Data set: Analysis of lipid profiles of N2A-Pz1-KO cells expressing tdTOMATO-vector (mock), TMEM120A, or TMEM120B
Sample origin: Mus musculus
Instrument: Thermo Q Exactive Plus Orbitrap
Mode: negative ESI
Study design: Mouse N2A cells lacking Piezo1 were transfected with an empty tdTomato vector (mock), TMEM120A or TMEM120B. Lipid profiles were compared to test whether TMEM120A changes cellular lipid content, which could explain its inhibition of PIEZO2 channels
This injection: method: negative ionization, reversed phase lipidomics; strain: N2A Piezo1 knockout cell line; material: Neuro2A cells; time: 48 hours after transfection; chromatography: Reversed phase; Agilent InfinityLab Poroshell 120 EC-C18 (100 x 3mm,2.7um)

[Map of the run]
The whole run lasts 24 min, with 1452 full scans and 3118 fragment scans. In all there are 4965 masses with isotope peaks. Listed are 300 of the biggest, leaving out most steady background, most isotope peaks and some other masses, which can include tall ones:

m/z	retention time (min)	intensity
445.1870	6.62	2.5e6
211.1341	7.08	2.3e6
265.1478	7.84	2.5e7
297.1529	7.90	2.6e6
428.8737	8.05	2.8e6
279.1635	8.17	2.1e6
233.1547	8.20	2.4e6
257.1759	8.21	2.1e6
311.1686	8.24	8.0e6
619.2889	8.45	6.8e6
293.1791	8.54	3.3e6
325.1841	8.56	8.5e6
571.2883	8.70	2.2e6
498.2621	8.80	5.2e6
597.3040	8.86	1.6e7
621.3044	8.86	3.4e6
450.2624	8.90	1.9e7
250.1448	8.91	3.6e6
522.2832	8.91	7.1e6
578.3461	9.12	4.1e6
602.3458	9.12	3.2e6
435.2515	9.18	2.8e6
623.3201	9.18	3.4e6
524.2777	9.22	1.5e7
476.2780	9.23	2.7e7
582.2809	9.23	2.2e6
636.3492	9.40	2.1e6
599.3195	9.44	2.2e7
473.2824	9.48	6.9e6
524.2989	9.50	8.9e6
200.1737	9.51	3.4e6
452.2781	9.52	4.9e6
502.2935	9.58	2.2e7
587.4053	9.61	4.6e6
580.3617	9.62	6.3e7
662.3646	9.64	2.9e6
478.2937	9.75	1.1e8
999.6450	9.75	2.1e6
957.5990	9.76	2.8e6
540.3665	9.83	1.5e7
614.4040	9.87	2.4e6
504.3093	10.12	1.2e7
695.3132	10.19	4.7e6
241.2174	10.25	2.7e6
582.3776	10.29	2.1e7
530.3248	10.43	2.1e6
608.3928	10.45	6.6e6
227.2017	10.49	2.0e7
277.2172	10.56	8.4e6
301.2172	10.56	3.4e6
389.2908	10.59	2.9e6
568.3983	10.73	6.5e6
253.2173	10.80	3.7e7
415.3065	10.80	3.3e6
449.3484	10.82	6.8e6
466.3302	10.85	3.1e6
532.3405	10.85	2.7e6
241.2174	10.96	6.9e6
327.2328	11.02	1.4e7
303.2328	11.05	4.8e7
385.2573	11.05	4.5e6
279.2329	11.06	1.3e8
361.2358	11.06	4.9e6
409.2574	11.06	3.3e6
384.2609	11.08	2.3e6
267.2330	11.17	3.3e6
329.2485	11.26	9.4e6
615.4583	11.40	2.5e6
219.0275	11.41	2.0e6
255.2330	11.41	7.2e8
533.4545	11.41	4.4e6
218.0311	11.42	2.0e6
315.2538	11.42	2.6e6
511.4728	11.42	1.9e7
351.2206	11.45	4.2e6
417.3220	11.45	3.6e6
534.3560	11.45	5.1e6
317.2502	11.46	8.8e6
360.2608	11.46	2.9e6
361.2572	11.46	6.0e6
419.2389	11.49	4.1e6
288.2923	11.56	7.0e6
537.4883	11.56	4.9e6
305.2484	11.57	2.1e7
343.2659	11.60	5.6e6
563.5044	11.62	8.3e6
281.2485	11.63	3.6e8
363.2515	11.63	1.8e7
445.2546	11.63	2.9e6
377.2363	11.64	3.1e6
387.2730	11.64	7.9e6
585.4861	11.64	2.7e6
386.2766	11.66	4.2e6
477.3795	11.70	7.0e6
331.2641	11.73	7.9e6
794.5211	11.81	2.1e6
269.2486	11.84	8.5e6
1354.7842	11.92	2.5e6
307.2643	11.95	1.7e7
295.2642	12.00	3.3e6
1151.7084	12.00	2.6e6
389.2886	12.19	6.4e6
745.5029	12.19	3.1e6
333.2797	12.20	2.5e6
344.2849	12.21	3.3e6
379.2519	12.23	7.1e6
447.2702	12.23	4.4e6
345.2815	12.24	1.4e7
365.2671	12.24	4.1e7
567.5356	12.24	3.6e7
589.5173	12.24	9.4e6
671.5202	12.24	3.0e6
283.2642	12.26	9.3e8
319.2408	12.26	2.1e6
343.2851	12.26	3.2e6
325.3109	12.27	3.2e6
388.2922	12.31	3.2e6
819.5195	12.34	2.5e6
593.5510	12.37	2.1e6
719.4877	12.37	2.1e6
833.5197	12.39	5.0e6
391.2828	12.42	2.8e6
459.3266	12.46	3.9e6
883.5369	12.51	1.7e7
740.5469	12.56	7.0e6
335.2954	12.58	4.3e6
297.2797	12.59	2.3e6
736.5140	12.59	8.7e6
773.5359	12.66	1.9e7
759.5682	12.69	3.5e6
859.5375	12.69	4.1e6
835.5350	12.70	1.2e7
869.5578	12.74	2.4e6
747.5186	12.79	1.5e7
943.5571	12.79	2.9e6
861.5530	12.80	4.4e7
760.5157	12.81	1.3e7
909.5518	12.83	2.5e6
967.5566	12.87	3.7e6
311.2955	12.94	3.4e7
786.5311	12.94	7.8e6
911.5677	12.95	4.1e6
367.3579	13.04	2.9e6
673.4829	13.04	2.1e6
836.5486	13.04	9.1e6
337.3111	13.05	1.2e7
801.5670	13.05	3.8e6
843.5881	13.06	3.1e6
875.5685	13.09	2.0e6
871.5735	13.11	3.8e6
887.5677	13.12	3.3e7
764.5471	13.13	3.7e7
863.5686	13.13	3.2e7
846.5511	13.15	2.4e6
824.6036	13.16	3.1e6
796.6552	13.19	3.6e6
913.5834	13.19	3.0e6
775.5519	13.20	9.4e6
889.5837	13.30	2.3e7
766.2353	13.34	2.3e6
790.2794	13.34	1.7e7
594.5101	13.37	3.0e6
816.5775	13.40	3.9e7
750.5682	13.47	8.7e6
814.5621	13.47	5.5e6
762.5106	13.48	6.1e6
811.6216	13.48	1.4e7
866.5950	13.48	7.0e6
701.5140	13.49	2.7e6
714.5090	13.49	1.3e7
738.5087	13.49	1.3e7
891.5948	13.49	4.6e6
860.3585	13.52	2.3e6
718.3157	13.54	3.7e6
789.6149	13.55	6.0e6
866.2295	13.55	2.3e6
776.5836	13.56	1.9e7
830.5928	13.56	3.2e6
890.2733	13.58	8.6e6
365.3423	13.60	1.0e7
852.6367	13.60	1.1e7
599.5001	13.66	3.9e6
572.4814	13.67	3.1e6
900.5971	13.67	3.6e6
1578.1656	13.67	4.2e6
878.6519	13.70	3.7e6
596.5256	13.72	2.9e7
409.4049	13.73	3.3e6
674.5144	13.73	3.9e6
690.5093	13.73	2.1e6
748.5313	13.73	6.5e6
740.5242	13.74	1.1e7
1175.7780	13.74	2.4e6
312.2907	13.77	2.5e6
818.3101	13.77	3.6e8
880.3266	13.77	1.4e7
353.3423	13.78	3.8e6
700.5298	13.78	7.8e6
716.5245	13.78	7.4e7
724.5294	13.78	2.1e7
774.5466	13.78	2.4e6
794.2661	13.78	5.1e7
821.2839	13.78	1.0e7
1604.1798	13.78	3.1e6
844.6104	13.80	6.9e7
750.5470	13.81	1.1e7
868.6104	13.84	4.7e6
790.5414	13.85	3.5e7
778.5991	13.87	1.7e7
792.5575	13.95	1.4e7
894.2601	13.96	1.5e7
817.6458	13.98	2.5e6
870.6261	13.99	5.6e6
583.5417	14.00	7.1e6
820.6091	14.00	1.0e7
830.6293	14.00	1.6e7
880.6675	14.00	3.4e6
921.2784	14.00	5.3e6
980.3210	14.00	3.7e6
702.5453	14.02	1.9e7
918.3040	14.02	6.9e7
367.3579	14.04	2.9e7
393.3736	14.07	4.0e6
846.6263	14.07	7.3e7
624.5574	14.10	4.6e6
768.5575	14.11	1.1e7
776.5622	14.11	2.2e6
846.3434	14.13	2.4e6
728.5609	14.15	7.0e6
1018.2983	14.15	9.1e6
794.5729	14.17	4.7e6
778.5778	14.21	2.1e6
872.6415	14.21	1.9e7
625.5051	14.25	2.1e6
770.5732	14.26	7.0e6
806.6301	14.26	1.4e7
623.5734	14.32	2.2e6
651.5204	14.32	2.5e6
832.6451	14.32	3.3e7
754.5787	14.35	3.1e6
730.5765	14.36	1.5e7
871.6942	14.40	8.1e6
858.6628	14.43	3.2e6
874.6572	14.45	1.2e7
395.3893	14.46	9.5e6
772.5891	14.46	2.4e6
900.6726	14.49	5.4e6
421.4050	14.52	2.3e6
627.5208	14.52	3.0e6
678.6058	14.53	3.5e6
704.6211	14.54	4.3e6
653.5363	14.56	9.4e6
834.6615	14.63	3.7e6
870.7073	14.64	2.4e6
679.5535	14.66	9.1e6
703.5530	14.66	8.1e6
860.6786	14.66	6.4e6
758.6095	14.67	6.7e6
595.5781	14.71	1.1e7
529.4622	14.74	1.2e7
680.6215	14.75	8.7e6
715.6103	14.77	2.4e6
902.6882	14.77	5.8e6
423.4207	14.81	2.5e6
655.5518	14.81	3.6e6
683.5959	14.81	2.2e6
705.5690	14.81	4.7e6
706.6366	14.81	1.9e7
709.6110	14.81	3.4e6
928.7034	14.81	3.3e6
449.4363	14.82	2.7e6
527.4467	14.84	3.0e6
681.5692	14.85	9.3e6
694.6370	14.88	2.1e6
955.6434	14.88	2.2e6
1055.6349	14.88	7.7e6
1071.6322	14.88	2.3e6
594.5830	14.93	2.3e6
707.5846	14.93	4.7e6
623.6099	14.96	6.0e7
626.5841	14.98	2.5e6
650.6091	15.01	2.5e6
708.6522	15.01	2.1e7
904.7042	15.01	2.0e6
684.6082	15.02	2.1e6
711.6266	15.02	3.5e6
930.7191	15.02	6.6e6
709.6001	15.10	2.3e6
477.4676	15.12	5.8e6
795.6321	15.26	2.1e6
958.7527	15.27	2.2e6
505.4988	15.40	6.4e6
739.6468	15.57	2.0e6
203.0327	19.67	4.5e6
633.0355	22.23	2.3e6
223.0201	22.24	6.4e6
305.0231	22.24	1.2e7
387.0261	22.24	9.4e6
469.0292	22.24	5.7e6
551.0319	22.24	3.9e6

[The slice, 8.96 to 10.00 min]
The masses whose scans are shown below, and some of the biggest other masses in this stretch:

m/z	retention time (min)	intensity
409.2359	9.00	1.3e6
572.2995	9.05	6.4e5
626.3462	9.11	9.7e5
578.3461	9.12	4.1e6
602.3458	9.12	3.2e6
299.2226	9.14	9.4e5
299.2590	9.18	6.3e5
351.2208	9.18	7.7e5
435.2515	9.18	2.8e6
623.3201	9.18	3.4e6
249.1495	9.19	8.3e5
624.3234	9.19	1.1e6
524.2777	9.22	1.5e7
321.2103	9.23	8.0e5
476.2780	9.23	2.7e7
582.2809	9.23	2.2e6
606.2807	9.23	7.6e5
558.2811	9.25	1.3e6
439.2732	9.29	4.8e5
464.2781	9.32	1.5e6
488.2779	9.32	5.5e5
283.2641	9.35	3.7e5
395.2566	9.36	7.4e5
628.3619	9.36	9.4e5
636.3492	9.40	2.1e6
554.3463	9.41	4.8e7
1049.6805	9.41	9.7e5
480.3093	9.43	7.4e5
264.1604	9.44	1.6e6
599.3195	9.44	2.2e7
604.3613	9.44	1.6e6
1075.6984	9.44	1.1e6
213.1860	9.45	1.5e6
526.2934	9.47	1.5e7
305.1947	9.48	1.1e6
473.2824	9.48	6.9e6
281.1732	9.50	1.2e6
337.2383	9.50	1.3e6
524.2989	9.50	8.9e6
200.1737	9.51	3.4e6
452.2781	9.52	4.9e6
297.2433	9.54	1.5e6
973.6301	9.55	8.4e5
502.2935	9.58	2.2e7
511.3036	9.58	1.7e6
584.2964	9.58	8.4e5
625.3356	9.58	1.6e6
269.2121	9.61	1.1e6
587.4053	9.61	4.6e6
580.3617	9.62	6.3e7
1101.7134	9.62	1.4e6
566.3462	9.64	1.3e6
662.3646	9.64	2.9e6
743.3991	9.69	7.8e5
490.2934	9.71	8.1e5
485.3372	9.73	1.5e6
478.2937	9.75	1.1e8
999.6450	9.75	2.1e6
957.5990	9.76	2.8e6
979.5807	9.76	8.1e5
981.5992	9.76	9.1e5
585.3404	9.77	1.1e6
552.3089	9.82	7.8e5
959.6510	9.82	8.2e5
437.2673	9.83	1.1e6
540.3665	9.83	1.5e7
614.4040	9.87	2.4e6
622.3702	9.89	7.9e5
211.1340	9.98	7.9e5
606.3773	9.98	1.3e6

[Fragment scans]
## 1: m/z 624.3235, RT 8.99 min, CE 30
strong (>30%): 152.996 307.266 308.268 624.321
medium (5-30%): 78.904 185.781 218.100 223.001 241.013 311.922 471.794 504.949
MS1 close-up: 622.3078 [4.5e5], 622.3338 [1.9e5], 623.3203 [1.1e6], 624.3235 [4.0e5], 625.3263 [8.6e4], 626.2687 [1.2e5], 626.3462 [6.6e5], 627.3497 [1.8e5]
A weak lead: LPI 20:2, C29H53O12P, [M-H]-. What was isolated is the M+1 isotope of that ion. Confidence 0.75.

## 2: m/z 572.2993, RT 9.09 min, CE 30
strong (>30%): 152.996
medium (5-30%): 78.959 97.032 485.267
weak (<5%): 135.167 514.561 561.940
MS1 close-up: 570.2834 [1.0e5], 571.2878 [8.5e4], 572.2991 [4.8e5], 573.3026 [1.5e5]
A weak lead: LPS 22:4, C28H48NO9P, [M-H]-. Confidence 0.56.
Assigned peaks: 78.959: O3P-; 152.996: C3H6O5P-; 485.267: C25H42O7P- (loss of C3H5NO2)

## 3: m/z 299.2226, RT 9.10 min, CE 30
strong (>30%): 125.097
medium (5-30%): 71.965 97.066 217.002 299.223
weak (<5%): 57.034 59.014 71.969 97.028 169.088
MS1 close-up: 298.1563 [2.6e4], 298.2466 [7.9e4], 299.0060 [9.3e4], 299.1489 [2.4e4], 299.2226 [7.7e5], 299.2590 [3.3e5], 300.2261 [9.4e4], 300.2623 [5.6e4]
C17H31O4-; most likely C17H32O4 as [M-H]-. No structure assigned. Confidence 0.99.
Candidates for C17H32O4 [M-H]-, with the chance of each: 9-(6-methylheptoxy)-9-oxononanoic acid, CC(C)CCCCCOC(=O)CCCCCCCC(=O)O 14%; 9-octoxy-9-oxononanoic acid, CCCCCCCCOC(=O)CCCCCCCC(=O)O (in silico) 7%; other 79%
Assigned peaks: 97.066: C6H9O-; 125.097: C8H13O-; 299.223: C17H31O4- precursor

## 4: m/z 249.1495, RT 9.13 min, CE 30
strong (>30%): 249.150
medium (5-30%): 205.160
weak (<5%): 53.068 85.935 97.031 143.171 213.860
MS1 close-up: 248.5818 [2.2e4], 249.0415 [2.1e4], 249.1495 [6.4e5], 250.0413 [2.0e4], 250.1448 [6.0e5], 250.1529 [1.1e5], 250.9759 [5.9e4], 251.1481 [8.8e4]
Ion formula C15H21O3-; adduct and structure open. Confidence 0.97.
Assigned peaks: 205.160: C14H21O- (loss of CO2); 249.150: C15H21O3- precursor

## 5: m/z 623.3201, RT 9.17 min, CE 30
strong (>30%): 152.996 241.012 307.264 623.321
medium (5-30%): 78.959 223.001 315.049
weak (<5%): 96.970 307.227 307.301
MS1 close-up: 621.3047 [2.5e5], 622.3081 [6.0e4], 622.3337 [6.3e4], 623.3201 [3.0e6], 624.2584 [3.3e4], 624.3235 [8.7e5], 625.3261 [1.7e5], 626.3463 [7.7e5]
lysophosphatidylinositol; LPI 20:2; C29H53O12P; [M-H]-.
Assigned peaks: 78.959: O3P-; 96.970: H2O4P-; 152.996: C3H6O5P-; 223.001: C6H8O7P-; 241.012: C6H10O8P-; 307.264: C20H35O2-; 315.049: C9H16O10P-; 623.321: C29H52O12P- precursor

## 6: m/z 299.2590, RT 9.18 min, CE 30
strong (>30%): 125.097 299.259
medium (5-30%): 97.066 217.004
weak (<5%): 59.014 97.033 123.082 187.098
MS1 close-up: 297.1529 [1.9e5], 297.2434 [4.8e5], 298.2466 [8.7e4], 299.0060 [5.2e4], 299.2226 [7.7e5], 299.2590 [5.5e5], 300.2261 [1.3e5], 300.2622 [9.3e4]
C18H35O3-; most likely C18H36O3 as [M-H]-. No structure assigned. Confidence 0.96.
Assigned peaks: 97.066: C6H9O-; 125.097: C8H13O-; 299.259: C18H35O3- precursor

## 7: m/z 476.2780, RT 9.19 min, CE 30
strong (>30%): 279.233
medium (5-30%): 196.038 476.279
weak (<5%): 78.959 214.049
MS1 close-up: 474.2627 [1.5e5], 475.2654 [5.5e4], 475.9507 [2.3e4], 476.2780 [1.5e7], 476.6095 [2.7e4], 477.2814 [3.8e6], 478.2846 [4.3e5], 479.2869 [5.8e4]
Level 3: LPE 18:2 | C23H44NO7P | [M-H]-.
Assigned peaks: 196.038: C5H11NO5P-; 279.233: C18H31O2-; 476.279: C23H43NO7P- precursor

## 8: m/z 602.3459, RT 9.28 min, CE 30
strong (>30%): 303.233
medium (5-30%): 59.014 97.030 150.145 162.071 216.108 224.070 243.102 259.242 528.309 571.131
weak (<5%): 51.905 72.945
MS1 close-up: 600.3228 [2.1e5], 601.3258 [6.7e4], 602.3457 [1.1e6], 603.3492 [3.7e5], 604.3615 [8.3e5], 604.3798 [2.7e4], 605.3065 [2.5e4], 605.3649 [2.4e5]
Ion formula C28H54NNaO9P-; adduct and structure open. This ion alone may not settle the call. Confidence 0.91.
Assigned peaks: 59.014: C2H3O2-; 97.030: C5H5O2-

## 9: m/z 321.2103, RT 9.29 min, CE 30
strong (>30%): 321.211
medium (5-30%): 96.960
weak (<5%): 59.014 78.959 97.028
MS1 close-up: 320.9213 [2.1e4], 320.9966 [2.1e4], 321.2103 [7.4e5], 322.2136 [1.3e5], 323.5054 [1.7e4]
Ion formula probably C16H33O4S-. Confidence 0.54. Likely class: Organic sulfuric acids and derivatives.
Candidates for C16H34O4S [M-H]-, with the chance of each: Hexadecyl sulfate, CCCCCCCCCCCCCCCCOS(=O)(=O)O 8%; 2-hexyldecyl hydrogen sulfate, CCCCCCCCC(CCCCCC)COS(=O)(=O)O 3%; other 89%
Assigned peaks: 59.014: C2H3O2-; 96.960: HO4S-; 321.211: C16H33O4S- precursor

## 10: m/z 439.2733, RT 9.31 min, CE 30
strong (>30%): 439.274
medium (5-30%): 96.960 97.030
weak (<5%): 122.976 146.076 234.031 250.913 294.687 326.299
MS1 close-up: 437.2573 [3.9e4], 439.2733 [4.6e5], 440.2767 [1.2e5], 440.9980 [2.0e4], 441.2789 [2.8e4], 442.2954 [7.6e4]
Ranked ion formulas (unconfirmed): C21H43O7S-, score 0.17. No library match.

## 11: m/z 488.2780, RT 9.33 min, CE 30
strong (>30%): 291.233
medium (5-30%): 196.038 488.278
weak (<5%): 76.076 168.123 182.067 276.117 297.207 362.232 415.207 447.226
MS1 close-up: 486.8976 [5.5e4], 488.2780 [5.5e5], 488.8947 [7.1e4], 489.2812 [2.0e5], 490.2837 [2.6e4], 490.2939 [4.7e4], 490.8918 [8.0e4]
LPE 19:3, C24H44NO7P, [M-H]-; lysophosphatidylethanolamine by its class-specific fragments.
Assigned peaks: 196.038: C5H11NO5P-; 291.233: C19H31O2-; 488.278: C24H43NO7P- precursor

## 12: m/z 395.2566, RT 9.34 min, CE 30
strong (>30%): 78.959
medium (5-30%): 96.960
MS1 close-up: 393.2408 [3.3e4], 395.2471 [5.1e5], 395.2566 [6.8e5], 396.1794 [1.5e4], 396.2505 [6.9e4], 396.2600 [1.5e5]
Ranked ion formulas (unconfirmed): C19H40O6P-, score 0.67. The first would be C19H41O6P as [M-H]-. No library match.

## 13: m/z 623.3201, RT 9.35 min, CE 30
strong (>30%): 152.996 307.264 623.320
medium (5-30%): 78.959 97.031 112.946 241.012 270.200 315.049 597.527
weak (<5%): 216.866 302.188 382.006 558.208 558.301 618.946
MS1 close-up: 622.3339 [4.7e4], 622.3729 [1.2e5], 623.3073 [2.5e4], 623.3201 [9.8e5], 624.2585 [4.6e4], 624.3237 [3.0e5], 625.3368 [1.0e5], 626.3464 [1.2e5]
[M-H]- of LPI 20:2, C29H53O12P (rule-based lipid annotation). The chain is known only by its carbons and double bonds.
Assigned peaks: 78.959: O3P-; 97.031: C5H5O2-; 152.996: C3H6O5P-; 241.012: C6H10O8P-; 307.264: C20H35O2-; 623.320: C29H52O12P- precursor

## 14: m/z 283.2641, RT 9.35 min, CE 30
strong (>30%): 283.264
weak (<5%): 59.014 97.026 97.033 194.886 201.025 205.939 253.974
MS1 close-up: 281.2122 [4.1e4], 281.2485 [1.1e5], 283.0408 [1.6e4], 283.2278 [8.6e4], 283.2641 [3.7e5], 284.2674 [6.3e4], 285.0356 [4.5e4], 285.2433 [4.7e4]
Ion formula probably C18H35O2-. This scan alone may not settle the call.

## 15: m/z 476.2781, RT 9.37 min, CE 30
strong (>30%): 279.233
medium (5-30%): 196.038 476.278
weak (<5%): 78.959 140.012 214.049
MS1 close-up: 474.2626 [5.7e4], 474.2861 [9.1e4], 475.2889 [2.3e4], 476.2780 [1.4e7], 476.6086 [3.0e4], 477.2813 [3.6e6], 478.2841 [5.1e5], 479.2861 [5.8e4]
Level 3: LPE 18:2 | C23H44NO7P | [M-H]-.
Assigned peaks: 196.038: C5H11NO5P-; 279.233: C18H31O2-; 476.278: C23H43NO7P- precursor

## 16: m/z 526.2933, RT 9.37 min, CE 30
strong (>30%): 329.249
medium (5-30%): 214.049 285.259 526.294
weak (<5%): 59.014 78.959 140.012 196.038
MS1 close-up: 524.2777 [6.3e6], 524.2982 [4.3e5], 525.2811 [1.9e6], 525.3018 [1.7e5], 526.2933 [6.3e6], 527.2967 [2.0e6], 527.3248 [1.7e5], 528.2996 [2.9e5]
Lipid: LPE 22:5 (C27H46NO7P, [M-H]-).
Assigned peaks: 214.049: C5H13NO6P-; 285.259: C21H33-; 329.249: C22H33O2-; 526.294: C27H45NO7P- precursor

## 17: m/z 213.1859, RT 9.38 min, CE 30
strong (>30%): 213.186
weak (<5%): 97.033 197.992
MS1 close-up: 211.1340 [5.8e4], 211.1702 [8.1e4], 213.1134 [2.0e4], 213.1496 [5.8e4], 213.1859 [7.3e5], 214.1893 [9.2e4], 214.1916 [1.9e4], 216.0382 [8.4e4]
Ion formula probably C13H25O2-. This scan alone may not settle the call.

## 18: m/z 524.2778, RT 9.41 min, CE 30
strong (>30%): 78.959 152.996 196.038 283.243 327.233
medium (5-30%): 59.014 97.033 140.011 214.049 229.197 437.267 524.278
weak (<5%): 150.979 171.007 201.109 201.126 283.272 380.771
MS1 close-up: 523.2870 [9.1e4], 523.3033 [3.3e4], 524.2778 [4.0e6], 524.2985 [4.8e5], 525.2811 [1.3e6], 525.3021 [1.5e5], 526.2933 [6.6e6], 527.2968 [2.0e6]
Level 3: LPE 22:6 | C27H44NO7P | [M-H]-.
Assigned peaks: 59.014: C2H3O2-; 78.959: O3P-; 140.011: C2H7NO4P-; 152.996: C3H6O5P-; 171.007: C3H8O6P-; 196.038: C5H11NO5P-; 214.049: C5H13NO6P-; 229.197: C17H25-; 283.243: C21H31-; 524.278: C27H43NO7P- precursor

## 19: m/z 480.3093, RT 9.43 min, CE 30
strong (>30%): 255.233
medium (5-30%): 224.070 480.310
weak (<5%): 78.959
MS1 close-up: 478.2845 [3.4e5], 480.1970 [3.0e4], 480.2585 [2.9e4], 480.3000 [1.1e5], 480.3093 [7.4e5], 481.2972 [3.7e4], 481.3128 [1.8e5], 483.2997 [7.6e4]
C23H47NO7P-; most likely C23H48NO7P as [M-H]-. No structure assigned. Confidence 0.99.
Assigned peaks: 224.070: C7H15NO5P-; 255.233: C16H31O2-; 480.310: C23H47NO7P- precursor

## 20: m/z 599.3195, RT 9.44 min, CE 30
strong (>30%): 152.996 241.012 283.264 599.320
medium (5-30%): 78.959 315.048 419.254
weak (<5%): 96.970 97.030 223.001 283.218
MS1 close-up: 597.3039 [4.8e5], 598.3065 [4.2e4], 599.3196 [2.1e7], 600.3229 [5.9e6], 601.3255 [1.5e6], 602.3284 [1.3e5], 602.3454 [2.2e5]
LPI 18:0, C27H53O12P, [M-H]-; lysophosphatidylinositol by its class-specific fragments. The spectrum gives chain length, not branching or attachment site.
Assigned peaks: 78.959: O3P-; 97.030: C5H5O2-; 152.996: C3H6O5P-; 241.012: C6H10O8P-; 283.264: C18H35O2-; 315.048: C9H16O10P-; 419.254: C21H40O6P-; 599.320: C27H52O12P- precursor

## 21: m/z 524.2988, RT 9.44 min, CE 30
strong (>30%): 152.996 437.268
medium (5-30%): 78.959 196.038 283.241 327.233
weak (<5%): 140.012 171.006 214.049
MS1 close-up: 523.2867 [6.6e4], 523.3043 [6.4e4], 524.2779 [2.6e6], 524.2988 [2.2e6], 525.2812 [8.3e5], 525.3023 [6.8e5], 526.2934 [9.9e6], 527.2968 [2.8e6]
Probably LPS 18:0, C24H48NO9P, as [M-H]-. Confidence 0.85. The spectrum may be mixed.
Assigned peaks: 78.959: O3P-; 152.996: C3H6O5P-; 171.006: C3H8O6P-; 196.038: C5H11NO5P-; 327.233: C22H31O2-; 437.268: C21H42O7P- (loss of C3H5NO2)

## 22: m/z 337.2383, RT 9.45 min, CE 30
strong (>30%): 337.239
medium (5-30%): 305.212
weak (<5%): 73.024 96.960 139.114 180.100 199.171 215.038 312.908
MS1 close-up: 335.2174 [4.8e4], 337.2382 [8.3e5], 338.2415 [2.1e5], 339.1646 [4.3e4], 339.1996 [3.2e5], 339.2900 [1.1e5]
Precursor loses CH4O to 305.212. Ranked ion formulas (unconfirmed): C20H33O4-, score 0.81. The first would be C20H34O4 as [M-H]-. Assuming C20H33O4-: fragments: 305.212 C19H29O3-, 199.171 C12H23O2-, 139.114 C9H15O-. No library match.

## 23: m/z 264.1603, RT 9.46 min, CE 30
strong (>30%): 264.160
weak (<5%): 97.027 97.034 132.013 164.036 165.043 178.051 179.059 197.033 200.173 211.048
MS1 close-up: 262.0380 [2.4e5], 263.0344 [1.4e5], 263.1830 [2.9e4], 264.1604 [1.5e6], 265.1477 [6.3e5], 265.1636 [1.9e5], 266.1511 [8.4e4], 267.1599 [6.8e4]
C15H22NO3-; most likely C15H23NO3 as [M-H]-. No structure assigned.

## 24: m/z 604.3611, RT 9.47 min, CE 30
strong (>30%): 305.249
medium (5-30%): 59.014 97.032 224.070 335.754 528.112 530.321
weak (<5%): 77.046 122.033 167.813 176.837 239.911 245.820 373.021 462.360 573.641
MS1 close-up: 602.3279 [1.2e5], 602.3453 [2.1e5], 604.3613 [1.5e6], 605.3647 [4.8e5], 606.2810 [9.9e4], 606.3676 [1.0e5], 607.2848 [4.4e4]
Small ions: 59.014 C2H3O2-. Ranked ion formulas (unconfirmed): C32H50N3O8-, score 0.12. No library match.

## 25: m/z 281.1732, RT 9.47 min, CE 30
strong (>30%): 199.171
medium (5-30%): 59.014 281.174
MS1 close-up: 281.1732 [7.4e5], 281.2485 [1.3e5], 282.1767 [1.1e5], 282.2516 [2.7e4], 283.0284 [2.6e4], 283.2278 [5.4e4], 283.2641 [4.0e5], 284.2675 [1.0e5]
Ion formula probably C14H26NaO4-. This ion alone may not settle the call. Confidence 0.71.
Assigned peaks: 59.014: C2H3O2-; 199.171: C12H23O2- (loss of C2H3NaO2); 281.174: C14H26NaO4- precursor

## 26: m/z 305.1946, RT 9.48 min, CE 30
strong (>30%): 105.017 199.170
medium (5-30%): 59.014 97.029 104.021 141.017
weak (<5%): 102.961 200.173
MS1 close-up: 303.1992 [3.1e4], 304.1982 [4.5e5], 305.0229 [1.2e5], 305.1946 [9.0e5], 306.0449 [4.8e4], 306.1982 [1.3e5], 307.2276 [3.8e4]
Small ions: 59.014 C2H3O2-. No formula scored well. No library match.

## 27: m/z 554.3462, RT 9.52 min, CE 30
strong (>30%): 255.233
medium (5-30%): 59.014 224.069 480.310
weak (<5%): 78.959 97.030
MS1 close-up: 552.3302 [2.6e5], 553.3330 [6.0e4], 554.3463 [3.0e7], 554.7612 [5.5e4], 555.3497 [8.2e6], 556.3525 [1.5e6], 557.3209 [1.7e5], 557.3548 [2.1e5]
Probably LPC 16:0, C24H50NO7P, as [M+CH3COO]-. Confidence 0.76.
Assigned peaks: 59.014: C2H3O2-; 224.069: C7H15NO5P-; 255.233: C16H31O2-; 480.310: C23H47NO7P- (loss of C3H6O2)

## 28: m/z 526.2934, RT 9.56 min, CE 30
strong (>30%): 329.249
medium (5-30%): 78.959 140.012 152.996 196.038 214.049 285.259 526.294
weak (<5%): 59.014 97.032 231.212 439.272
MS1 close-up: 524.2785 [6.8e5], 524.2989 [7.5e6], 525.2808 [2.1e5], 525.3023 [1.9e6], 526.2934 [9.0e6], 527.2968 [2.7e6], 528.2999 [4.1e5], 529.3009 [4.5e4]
LPE 22:5, C27H46NO7P, [M-H]-; lysophosphatidylethanolamine by its class-specific fragments.
Assigned peaks: 78.959: O3P-; 140.012: C2H7NO4P-; 152.996: C3H6O5P-; 196.038: C5H11NO5P-; 214.049: C5H13NO6P-; 285.259: C21H33-; 329.249: C22H33O2-; 526.294: C27H45NO7P- precursor

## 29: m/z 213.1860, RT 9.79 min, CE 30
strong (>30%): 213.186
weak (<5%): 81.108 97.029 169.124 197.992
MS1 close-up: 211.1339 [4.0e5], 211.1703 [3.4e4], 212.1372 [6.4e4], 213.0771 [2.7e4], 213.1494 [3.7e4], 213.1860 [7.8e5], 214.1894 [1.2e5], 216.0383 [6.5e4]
Ion formula probably C13H25O2-.

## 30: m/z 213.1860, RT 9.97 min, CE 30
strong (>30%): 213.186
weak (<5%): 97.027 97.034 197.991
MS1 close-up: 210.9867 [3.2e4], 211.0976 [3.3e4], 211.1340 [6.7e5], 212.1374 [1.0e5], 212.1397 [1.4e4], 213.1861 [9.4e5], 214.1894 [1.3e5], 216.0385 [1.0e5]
C13H25O2-; most likely C13H26O2 as [M-H]-. No structure assigned.

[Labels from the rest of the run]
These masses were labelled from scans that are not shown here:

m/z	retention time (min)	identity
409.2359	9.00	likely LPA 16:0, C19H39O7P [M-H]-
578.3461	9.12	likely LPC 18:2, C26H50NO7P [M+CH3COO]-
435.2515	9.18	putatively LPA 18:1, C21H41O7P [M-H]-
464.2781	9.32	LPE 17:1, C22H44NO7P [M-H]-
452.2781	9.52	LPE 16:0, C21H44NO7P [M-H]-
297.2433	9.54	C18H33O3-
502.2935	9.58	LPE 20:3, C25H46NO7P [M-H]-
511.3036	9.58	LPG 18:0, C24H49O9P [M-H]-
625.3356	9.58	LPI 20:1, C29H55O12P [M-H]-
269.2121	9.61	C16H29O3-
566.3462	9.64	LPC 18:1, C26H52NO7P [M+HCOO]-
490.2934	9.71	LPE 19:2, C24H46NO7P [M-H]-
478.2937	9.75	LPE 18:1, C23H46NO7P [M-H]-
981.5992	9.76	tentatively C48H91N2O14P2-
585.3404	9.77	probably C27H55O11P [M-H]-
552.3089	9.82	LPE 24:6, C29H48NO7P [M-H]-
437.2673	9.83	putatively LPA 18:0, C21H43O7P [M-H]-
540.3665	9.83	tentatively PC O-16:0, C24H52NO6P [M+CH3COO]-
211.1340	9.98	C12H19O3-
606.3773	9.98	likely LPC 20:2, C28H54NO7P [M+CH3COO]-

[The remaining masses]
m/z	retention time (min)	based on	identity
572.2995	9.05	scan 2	tentatively LPS 22:4, C28H48NO9P [M-H]-
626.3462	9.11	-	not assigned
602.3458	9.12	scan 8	probably C28H54NNaO9P-
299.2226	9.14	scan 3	probably C17H32O4 [M-H]-
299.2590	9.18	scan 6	probably C18H36O3 [M-H]-
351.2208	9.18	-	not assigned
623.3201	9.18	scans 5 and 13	LPI 20:2, C29H53O12P [M-H]-
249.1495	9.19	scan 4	C15H21O3-
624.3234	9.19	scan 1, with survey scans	probably an isotope peak of 623.3201
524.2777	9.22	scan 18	LPE 22:6, C27H44NO7P [M-H]-
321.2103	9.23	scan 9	tentatively C16H33O4S-
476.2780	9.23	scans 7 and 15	LPE 18:2, C23H44NO7P [M-H]-
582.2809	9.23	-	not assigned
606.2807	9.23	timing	probably [M-H+CH3COONa]- of the molecule that gives 524.2777 (LPE 22:6)
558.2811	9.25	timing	probably [M-H+CH3COONa]- of the molecule that gives 476.2780 (LPE 18:2)
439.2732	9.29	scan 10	not assigned
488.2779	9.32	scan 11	LPE 19:3, C24H44NO7P [M-H]-
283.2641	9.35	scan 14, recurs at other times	tentatively C18H35O2- (perhaps background, or a peak's tail)
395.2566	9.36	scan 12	not assigned
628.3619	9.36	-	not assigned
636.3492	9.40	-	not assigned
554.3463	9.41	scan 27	likely LPC 16:0, C24H50NO7P [M+CH3COO]-
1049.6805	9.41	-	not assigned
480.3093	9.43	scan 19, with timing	C23H47NO7P-, probably an in-source fragment of the molecule that gives 554.3463 (likely LPC 16:0)
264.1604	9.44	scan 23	probably C15H23NO3 [M-H]-
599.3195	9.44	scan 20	LPI 18:0, C27H53O12P [M-H]-
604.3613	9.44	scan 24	not assigned
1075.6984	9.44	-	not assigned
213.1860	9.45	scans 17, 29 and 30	probably C13H26O2 [M-H]-
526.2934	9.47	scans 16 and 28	LPE 22:5, C27H46NO7P [M-H]-
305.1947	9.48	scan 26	not assigned
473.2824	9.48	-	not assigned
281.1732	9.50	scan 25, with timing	probably [M-H+HCOONa]- of the molecule that gives 213.1860 (C13H26O2)
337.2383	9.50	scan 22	not assigned
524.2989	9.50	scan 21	likely LPS 18:0, C24H48NO9P [M-H]- (the spectrum may be mixed)
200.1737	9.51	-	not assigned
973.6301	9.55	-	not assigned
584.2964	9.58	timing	probably [M-H+CH3COONa]- of the molecule that gives 502.2935 (LPE 20:3)
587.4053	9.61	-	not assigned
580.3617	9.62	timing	probably [M+CH3COO]- of the molecule that gives 566.3462 (LPC 18:1)
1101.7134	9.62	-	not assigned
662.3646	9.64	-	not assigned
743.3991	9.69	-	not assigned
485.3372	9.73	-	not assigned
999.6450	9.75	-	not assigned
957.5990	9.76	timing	probably [2M-H]- of the molecule that gives 478.2937 (LPE 18:1)
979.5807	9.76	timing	probably [2M+Na-2H]- of the molecule that gives 478.2937 (LPE 18:1)
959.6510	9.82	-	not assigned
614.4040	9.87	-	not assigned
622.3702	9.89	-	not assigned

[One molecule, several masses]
- At 9.22 min, 2 masses probably come from one molecule, LPE 22:6 (C27H44NO7P): 524.2777 [M-H]- and 606.2807 [M-H+CH3COONa]-.
- At 9.23 min, 2 masses probably come from one molecule, LPE 18:2 (C23H44NO7P): 476.2780 [M-H]- and 558.2811 [M-H+CH3COONa]-.
- At 9.41 min, 2 masses probably come from one molecule, likely LPC 16:0 (C24H50NO7P): 554.3463 [M+CH3COO]- and 480.3093 fragment.
- At 9.45 min, 2 masses probably come from one molecule, C13H26O2: 213.1860 [M-H]- and 281.1732 [M-H+HCOONa]-.
- At 9.58 min, 2 masses probably come from one molecule, LPE 20:3 (C25H46NO7P): 502.2935 [M-H]- and 584.2964 [M-H+CH3COONa]-.
- At 9.64 min, 2 masses probably come from one molecule, LPC 18:1 (C26H52NO7P): 566.3462 [M+HCOO]- and 580.3617 [M+CH3COO]-.
- At 9.75 min, 3 masses probably come from one molecule, LPE 18:1 (C23H46NO7P): 478.2937 [M-H]-, 957.5990 [2M-H]- and 979.5807 [2M+Na-2H]-.